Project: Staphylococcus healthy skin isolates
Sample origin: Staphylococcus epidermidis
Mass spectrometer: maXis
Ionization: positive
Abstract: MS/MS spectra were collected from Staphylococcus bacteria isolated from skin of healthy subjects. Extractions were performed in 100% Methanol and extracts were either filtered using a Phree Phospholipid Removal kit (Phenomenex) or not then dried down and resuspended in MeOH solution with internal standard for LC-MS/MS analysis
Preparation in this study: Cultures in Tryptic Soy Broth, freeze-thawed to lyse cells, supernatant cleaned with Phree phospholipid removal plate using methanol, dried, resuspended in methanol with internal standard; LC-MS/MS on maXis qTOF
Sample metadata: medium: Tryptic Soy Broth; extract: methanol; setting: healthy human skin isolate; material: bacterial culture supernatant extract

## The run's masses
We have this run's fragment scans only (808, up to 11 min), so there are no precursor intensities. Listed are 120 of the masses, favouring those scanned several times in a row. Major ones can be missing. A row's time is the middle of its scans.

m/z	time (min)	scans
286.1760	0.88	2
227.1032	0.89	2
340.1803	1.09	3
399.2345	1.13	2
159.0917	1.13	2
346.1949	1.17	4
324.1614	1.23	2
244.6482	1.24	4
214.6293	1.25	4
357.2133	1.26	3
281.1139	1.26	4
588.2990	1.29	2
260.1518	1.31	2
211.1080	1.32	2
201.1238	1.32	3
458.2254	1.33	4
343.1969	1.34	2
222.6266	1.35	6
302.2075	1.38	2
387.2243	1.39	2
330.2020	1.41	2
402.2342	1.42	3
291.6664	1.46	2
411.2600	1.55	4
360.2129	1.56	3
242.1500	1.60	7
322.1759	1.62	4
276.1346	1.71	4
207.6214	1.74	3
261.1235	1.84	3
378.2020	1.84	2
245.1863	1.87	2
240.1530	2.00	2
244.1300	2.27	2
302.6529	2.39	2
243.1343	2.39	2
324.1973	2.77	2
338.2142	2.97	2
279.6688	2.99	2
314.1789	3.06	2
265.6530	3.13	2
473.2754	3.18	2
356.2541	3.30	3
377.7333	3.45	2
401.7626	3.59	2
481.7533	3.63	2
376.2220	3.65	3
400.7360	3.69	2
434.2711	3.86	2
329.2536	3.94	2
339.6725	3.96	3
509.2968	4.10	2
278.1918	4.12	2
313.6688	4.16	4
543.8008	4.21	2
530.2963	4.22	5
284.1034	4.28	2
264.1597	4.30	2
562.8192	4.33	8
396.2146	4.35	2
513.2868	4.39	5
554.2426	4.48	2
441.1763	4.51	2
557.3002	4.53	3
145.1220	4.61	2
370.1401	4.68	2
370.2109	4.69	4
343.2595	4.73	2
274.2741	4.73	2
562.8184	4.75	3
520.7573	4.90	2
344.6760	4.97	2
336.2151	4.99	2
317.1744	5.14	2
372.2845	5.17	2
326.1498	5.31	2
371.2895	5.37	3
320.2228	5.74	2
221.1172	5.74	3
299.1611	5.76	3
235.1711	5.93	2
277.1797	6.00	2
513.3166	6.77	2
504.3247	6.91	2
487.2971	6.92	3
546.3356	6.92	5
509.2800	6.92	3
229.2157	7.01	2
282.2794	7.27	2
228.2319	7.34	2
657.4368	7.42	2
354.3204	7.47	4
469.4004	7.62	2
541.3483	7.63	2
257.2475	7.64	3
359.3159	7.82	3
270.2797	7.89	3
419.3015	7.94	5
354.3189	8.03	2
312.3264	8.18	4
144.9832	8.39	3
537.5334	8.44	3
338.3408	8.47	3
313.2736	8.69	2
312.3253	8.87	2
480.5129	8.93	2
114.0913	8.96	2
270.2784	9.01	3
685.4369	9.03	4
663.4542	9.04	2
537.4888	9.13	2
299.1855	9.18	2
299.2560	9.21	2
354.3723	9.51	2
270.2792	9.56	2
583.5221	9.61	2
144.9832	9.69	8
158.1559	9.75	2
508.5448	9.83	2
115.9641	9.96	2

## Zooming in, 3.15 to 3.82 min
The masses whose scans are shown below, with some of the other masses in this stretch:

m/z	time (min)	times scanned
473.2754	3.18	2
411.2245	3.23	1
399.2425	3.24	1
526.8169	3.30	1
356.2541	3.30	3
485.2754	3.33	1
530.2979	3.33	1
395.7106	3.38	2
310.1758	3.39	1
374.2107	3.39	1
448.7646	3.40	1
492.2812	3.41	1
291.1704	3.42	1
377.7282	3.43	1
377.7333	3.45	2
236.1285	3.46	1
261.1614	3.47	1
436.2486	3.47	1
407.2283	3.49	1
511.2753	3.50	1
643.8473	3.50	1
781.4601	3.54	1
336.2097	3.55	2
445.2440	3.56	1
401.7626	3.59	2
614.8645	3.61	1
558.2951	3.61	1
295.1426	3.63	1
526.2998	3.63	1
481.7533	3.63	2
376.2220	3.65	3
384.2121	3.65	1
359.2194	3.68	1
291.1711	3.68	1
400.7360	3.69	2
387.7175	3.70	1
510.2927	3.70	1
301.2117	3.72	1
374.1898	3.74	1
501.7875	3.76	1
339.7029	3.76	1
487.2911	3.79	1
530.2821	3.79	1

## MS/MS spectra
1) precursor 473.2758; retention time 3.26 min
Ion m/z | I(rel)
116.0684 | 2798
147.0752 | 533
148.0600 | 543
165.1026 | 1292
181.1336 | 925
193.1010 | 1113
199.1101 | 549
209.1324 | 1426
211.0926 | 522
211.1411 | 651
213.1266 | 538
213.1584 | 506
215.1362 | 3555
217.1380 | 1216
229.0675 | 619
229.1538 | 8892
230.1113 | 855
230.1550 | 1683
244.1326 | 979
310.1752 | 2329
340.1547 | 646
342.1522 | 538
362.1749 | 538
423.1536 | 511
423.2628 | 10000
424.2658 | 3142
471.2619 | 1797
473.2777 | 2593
C25H37N4O5+; most likely C25H36N4O5 as [M+H]+. No structure assigned. (p = 0.94). Class: Polypeptides.
Structure candidates for C25H36N4O5 [M+H]+, most likely first: 6% CCC(C)C(NC(=O)C1CCCN1C(=O)C(Cc1ccccc1)NC(=O)C1CCCN1)C(=O)O (in silico) | 3% CC(C)CC(NC(=O)C1CCCN1C(=O)C(Cc1ccccc1)NC(=O)C1CCCN1)C(=O)O (in silico) | 3% CCC(C)C(NC(=O)C1CCCN1C(=O)C1CCCN1C(=O)C(N)Cc1ccccc1)C(=O)O (in silico) | 88% not listed
Peaks: 147.0752 C5H11N2O3+ | 148.0600 C5H10NO4+ | 165.1026 C9H13N2O+ | 181.1336 C10H17N2O+ | 193.1010 C15H13+ | 209.1324 C16H17+ | 211.1411 C6H19N4O4+ | 213.1266 C15H17O+ | 213.1584 C11H21N2O2+ | 215.1362 C10H19N2O3+ | 229.1538 C11H21N2O3+ | 230.1113 C9H16N3O4+ | 244.1326 C15H18NO2+ | 310.1752 C15H24N3O4+ | 340.1547 C20H22NO4+ | 362.1749 C23H24NO3+ | 423.2628 C21H35N4O5+ | 473.2777 C25H37N4O5+ (precursor)

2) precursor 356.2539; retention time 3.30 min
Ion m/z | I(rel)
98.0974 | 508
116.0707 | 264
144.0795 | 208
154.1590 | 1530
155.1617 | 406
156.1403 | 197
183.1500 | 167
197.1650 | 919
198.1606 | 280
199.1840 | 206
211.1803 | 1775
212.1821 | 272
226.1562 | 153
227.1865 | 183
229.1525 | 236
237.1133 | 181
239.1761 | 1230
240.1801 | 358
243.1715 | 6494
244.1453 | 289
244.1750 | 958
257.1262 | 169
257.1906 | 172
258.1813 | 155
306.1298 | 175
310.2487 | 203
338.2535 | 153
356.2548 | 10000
C18H34N3O4+; most likely C18H33N3O4 as [M+H]+. No structure assigned. (p = 0.70). Class: Carboxylic acids and derivatives. A better scan would help confirm this.
Peaks: 98.0974 C6H12N+ | 116.0707 C5H10NO2+ | 154.1590 C10H20N+ | 197.1650 C11H21N2O+ | 198.1606 C10H20N3O+ | 211.1803 C12H23N2O+ | 239.1761 C13H23N2O2+ | 356.2548 C18H34N3O4+ (precursor)

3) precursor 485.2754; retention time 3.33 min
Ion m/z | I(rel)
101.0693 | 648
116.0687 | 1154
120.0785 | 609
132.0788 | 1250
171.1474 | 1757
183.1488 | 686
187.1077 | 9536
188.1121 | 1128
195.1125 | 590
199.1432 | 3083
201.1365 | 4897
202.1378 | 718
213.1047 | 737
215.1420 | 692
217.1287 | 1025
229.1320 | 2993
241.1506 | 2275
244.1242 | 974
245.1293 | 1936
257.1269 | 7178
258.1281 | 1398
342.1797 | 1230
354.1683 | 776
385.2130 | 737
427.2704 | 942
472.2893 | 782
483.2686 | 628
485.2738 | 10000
C26H37N4O5+; most likely C26H36N4O5 as [M+H]+. No structure assigned. (p = 0.81). Class: Carboxylic acids and derivatives. A better scan would help confirm this.
Peaks: 101.0693 C4H9N2O+ | 132.0788 C9H10N+ | 171.1474 C9H19N2O+ | 183.1488 C10H19N2O+ | 187.1077 C8H15N2O3+ | 195.1125 C10H15N2O2+ | 199.1432 C10H19N2O2+ | 215.1420 C15H19O+ | 217.1287 C8H17N4O3+ | 229.1320 C14H17N2O+ | 241.1506 C7H21N4O5+ | 342.1797 C19H24N3O3+ | 354.1683 C21H24NO4+ | 385.2130 C22H29N2O4+ | 427.2704 C24H35N4O3+

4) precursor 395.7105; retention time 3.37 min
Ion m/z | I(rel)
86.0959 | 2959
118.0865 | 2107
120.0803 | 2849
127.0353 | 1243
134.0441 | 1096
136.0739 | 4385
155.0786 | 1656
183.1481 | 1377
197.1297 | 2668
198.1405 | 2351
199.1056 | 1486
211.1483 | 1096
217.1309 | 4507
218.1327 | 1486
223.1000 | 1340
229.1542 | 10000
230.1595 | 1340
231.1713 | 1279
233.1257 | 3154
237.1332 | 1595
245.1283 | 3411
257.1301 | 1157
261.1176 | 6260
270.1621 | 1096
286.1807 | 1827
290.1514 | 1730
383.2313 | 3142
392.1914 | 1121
Small ions: 118.0865 C5H12NO2+, 86.0959 C5H12N+. Formula: undetermined. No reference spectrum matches.

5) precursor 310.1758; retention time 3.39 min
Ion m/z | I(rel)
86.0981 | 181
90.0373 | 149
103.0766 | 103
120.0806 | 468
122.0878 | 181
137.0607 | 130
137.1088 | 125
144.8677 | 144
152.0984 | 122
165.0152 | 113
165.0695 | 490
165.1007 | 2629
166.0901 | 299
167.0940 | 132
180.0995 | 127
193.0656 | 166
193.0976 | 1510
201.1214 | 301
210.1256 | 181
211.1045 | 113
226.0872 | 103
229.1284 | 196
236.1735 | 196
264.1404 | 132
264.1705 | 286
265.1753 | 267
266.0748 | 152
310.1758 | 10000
C15H24N3O4+; most likely C15H23N3O4 as [M+H]+. No structure assigned. (p = 0.82).
Peaks: 86.0981 C5H12N+ | 120.0806 C8H10N+ | 137.0607 C8H9O2+ | 137.1088 C8H13N2+ | 165.0695 C13H9+ | 165.1007 C9H13N2O+ | 180.0995 C5H14N3O4+ | 193.0976 C10H13N2O2+ | 201.1214 C9H17N2O3+ | 236.1735 C13H22N3O+ | 264.1705 C14H22N3O2+ | 310.1758 C15H24N3O4+ (precursor)

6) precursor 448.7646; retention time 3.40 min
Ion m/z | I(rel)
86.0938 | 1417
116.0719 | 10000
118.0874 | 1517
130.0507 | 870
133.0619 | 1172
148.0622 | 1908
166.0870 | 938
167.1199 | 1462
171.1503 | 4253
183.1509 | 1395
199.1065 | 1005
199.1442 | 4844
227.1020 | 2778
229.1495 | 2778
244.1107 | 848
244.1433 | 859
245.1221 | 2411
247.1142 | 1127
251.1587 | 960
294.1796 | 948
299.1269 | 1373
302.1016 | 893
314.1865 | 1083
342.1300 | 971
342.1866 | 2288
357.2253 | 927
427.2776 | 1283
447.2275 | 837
Small ions: 118.0874 C5H12NO2+, 116.0719 C5H10NO2+. Formula: undetermined. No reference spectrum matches.

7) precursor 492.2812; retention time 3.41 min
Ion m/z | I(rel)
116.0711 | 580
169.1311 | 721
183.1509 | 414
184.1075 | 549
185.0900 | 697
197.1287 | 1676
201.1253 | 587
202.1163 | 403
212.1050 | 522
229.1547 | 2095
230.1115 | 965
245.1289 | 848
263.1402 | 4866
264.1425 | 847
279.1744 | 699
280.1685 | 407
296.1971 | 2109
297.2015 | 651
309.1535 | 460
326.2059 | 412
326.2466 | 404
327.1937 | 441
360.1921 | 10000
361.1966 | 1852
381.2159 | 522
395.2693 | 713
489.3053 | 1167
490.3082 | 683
Ion formula probably C24H38N5O6+. (p = 0.51).
Peaks: 116.0711 C5H10NO2+ | 183.1509 C10H19N2O+ | 184.1075 C8H14N3O2+ | 197.1287 C10H17N2O2+ | 202.1163 C8H16N3O3+ | 229.1547 C11H21N2O3+ | 245.1289 C14H17N2O2+ | 279.1744 C20H23O+ | 309.1535 C14H21N4O4+ | 360.1921 C19H26N3O4+

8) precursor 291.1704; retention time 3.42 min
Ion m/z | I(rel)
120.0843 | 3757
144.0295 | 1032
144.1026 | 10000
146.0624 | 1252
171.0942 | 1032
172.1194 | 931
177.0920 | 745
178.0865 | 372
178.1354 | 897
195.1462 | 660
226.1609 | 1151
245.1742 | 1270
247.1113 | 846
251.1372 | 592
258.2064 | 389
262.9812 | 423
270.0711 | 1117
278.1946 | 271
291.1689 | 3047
The ion is C16H23N2O3+. A better scan would help confirm this.

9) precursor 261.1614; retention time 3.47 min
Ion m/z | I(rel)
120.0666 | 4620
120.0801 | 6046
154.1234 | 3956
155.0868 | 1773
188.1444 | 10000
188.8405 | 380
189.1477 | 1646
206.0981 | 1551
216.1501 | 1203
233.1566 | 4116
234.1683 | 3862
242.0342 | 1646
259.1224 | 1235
Ion formula probably C15H21N2O2+. A better scan would help confirm this. (p = 0.69).
Peaks: 120.0801 C8H10N+ | 154.1234 C9H16NO+ | 155.0868 C12H11+ | 188.1444 C13H18N+

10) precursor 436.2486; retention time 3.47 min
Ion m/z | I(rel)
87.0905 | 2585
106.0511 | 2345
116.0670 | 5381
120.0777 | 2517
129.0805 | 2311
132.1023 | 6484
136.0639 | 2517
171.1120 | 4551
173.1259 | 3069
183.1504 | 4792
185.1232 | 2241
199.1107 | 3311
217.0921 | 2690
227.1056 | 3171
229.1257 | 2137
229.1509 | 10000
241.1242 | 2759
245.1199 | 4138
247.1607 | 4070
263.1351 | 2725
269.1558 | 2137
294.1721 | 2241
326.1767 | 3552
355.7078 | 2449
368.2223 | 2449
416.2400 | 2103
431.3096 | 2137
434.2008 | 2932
Neutral losses: HF to 416.2400. Small ions: 87.0905 C4H11N2+. Formula: undetermined. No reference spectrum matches.

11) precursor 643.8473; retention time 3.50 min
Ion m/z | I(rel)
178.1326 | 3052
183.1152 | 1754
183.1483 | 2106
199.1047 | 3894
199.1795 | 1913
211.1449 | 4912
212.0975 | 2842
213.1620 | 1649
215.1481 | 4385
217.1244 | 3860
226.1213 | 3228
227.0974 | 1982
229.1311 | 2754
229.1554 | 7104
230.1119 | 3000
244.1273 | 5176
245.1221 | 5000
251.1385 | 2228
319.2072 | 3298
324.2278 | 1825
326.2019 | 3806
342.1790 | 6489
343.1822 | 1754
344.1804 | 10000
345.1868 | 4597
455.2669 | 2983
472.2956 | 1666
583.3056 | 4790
Formula: undetermined. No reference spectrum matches.

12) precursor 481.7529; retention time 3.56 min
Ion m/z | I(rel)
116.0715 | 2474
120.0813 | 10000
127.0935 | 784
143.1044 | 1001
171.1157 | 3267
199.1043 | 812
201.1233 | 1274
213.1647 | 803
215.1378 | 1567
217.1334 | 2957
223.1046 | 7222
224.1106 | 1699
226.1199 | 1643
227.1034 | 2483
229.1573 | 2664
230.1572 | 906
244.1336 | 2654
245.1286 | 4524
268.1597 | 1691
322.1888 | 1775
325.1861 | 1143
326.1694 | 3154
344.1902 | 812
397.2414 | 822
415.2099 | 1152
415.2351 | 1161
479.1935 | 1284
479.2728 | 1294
Small ions: 116.0715 C5H10NO2+. Formula: undetermined. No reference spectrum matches.

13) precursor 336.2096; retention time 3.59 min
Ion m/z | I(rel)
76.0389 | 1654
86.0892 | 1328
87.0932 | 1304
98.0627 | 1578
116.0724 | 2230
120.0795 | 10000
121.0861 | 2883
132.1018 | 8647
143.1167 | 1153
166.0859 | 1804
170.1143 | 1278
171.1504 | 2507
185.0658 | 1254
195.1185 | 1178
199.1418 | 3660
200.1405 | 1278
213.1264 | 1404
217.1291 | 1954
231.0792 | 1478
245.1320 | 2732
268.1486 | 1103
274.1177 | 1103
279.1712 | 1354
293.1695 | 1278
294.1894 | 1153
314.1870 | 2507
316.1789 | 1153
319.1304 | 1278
Neutral losses: C5H8 to 268.1486. Small ions: 87.0932 C4H11N2+, 76.0389 C2H6NO2+. Formula: undetermined. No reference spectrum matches.

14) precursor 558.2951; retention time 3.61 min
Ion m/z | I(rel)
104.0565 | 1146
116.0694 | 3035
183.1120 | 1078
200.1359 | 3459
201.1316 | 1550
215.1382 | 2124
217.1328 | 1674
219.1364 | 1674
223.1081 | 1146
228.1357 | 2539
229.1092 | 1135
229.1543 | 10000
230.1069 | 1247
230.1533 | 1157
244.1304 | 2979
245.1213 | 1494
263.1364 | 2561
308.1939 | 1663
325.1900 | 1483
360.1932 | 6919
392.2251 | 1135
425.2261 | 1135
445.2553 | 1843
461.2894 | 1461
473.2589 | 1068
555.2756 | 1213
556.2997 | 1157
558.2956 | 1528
Ion formula probably C28H40N5O7+. A better scan would help confirm this. (p = 0.70).
Peaks: 116.0694 C5H10NO2+ | 183.1120 C9H15N2O2+ | 215.1382 C10H19N2O3+ | 217.1328 C13H17N2O+ | 219.1364 C14H19O2+ | 223.1081 C11H15N2O3+ | 229.1543 C11H21N2O3+ | 230.1533 C15H20NO+ | 245.1213 C9H17N4O4+ | 425.2261 C21H33N2O7+ | 558.2956 C28H40N5O7+ (precursor)

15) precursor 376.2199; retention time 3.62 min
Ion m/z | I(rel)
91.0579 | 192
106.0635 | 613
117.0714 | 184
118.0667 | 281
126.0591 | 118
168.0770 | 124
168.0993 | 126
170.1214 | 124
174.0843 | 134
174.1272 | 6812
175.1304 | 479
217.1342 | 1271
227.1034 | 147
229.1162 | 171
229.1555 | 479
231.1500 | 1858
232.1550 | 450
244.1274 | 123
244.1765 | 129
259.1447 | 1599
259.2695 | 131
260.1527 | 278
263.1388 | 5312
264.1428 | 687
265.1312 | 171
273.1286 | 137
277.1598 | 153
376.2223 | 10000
Ion formula probably C20H30N3O4+. (p = 0.88). Class: Carboxylic acids and derivatives.
Peaks: 106.0635 C7H8N+ | 118.0667 C8H8N+ | 174.1272 C12H16N+ | 217.1342 C13H17N2O+ | 229.1555 C11H21N2O3+ | 231.1500 C14H19N2O+ | 259.1447 C15H19N2O2+ | 263.1388 C14H19N2O3+ | 376.2223 C20H30N3O4+ (precursor)

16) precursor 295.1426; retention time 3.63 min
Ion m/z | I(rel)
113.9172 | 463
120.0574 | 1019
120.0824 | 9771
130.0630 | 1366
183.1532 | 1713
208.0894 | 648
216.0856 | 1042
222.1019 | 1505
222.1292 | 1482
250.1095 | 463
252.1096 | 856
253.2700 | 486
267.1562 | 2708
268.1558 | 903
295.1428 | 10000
C18H19N2O2+; most likely C18H18N2O2 as [M+H]+. No structure assigned. A better scan would help confirm this. (p = 0.76).
Peaks: 120.0824 C8H10N+ | 222.1292 C16H16N+ | 295.1428 C18H19N2O2+ (precursor)

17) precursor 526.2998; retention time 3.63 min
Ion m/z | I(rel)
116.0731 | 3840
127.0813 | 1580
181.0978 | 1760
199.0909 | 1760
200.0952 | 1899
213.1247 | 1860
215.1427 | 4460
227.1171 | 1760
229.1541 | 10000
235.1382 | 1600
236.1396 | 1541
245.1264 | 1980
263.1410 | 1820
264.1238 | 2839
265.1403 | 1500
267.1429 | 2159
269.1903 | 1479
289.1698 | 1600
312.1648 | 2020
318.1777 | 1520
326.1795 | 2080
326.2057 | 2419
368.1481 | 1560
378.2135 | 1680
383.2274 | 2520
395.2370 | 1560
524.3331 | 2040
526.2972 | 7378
Formula: undetermined. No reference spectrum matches.

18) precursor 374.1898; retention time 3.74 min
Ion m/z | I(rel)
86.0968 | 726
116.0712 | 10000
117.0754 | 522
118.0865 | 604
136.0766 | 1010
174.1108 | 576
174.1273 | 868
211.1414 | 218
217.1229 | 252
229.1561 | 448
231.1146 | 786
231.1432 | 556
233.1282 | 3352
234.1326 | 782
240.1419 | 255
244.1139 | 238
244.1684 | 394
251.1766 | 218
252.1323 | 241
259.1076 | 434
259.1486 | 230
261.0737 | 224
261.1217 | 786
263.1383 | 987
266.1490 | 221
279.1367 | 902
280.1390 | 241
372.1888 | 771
Small ions: 118.0865 C5H12NO2+, 116.0712 C5H10NO2+, 86.0968 C5H12N+. Tentative formulas, best first: C16H28N3O7+ 0.13. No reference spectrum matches.

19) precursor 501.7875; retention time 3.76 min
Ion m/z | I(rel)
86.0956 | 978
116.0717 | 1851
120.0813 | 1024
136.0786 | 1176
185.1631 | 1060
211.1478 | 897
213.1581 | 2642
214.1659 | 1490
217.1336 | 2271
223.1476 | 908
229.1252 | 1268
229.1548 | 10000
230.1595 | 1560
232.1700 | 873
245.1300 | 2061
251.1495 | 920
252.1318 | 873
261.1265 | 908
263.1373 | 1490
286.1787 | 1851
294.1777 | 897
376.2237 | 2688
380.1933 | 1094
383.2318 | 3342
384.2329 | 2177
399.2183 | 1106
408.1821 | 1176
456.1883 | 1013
Small ions: 116.0717 C5H10NO2+, 86.0956 C5H12N+. Formula: undetermined. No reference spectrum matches.

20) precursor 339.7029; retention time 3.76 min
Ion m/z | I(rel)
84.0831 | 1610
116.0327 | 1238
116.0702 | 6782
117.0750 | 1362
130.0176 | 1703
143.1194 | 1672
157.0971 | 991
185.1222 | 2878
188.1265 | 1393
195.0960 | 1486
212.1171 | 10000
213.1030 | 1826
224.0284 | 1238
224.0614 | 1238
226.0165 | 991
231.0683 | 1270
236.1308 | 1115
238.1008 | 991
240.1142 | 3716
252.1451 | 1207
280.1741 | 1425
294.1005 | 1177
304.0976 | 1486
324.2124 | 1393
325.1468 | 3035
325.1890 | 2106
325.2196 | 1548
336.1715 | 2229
Small ions: 116.0702 C5H10NO2+, 116.0327 C4H6NO3+. Formula: undetermined. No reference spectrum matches.

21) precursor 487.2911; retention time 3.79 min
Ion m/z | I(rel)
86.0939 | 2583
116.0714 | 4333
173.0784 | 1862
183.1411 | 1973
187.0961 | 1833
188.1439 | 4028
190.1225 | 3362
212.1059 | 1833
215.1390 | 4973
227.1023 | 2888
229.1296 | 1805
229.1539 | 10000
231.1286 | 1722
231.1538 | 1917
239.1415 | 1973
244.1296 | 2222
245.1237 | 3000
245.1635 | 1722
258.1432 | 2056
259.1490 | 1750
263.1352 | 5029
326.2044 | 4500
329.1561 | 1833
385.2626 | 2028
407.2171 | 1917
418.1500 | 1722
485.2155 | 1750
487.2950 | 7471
C26H39N4O5+; most likely C26H38N4O5 as [M+H]+. No structure assigned. A better scan would help confirm this. (p = 0.72).
Peaks: 116.0714 C5H10NO2+ | 188.1439 C13H18N+ | 190.1225 C12H16NO+ | 212.1059 C14H14NO+ | 215.1390 C10H19N2O3+ | 227.1023 C10H15N2O4+ | 229.1296 C9H17N4O3+ | 229.1539 C11H21N2O3+ | 244.1296 C10H18N3O4+ | 245.1237 C9H17N4O4+ | 245.1635 C15H21N2O+ | 258.1432 C11H20N3O4+ | 259.1490 C20H19+ | 263.1352 C9H19N4O5+ | 326.2044 C16H28N3O4+ | 329.1561 C23H21O2+ | 385.2626 C22H33N4O2+ | 487.2950 C26H39N4O5+ (precursor)

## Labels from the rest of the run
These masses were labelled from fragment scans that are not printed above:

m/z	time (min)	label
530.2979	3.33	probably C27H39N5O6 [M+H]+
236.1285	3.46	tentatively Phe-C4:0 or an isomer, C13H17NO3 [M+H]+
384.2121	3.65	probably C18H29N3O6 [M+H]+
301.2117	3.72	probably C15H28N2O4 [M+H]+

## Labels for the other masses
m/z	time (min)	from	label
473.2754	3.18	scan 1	probably C25H36N4O5 [M+H]+
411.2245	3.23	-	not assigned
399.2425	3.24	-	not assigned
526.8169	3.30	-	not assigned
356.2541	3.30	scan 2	probably C18H33N3O4 [M+H]+
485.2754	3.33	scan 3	probably C26H36N4O5 [M+H]+
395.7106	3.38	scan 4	not assigned
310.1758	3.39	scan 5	probably C15H23N3O4 [M+H]+
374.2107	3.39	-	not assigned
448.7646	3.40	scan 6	not assigned
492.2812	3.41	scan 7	tentatively C24H38N5O6+
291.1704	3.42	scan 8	probably C16H23N2O3+
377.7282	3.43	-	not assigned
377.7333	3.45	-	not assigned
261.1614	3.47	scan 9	tentatively C15H21N2O2+
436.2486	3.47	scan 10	not assigned
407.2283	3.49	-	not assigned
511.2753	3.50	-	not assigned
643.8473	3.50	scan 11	not assigned
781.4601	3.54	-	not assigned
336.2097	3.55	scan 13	not assigned
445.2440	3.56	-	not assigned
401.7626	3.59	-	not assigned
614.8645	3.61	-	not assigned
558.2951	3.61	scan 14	tentatively C28H40N5O7+
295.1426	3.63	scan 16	probably C18H18N2O2 [M+H]+
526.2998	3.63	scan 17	not assigned
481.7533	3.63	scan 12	not assigned
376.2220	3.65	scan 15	tentatively C20H30N3O4+
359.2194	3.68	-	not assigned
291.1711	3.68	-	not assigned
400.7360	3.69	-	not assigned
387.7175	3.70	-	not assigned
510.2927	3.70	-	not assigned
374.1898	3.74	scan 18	not assigned
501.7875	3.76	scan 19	not assigned
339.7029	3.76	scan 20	not assigned
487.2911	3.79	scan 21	probably C26H38N4O5 [M+H]+
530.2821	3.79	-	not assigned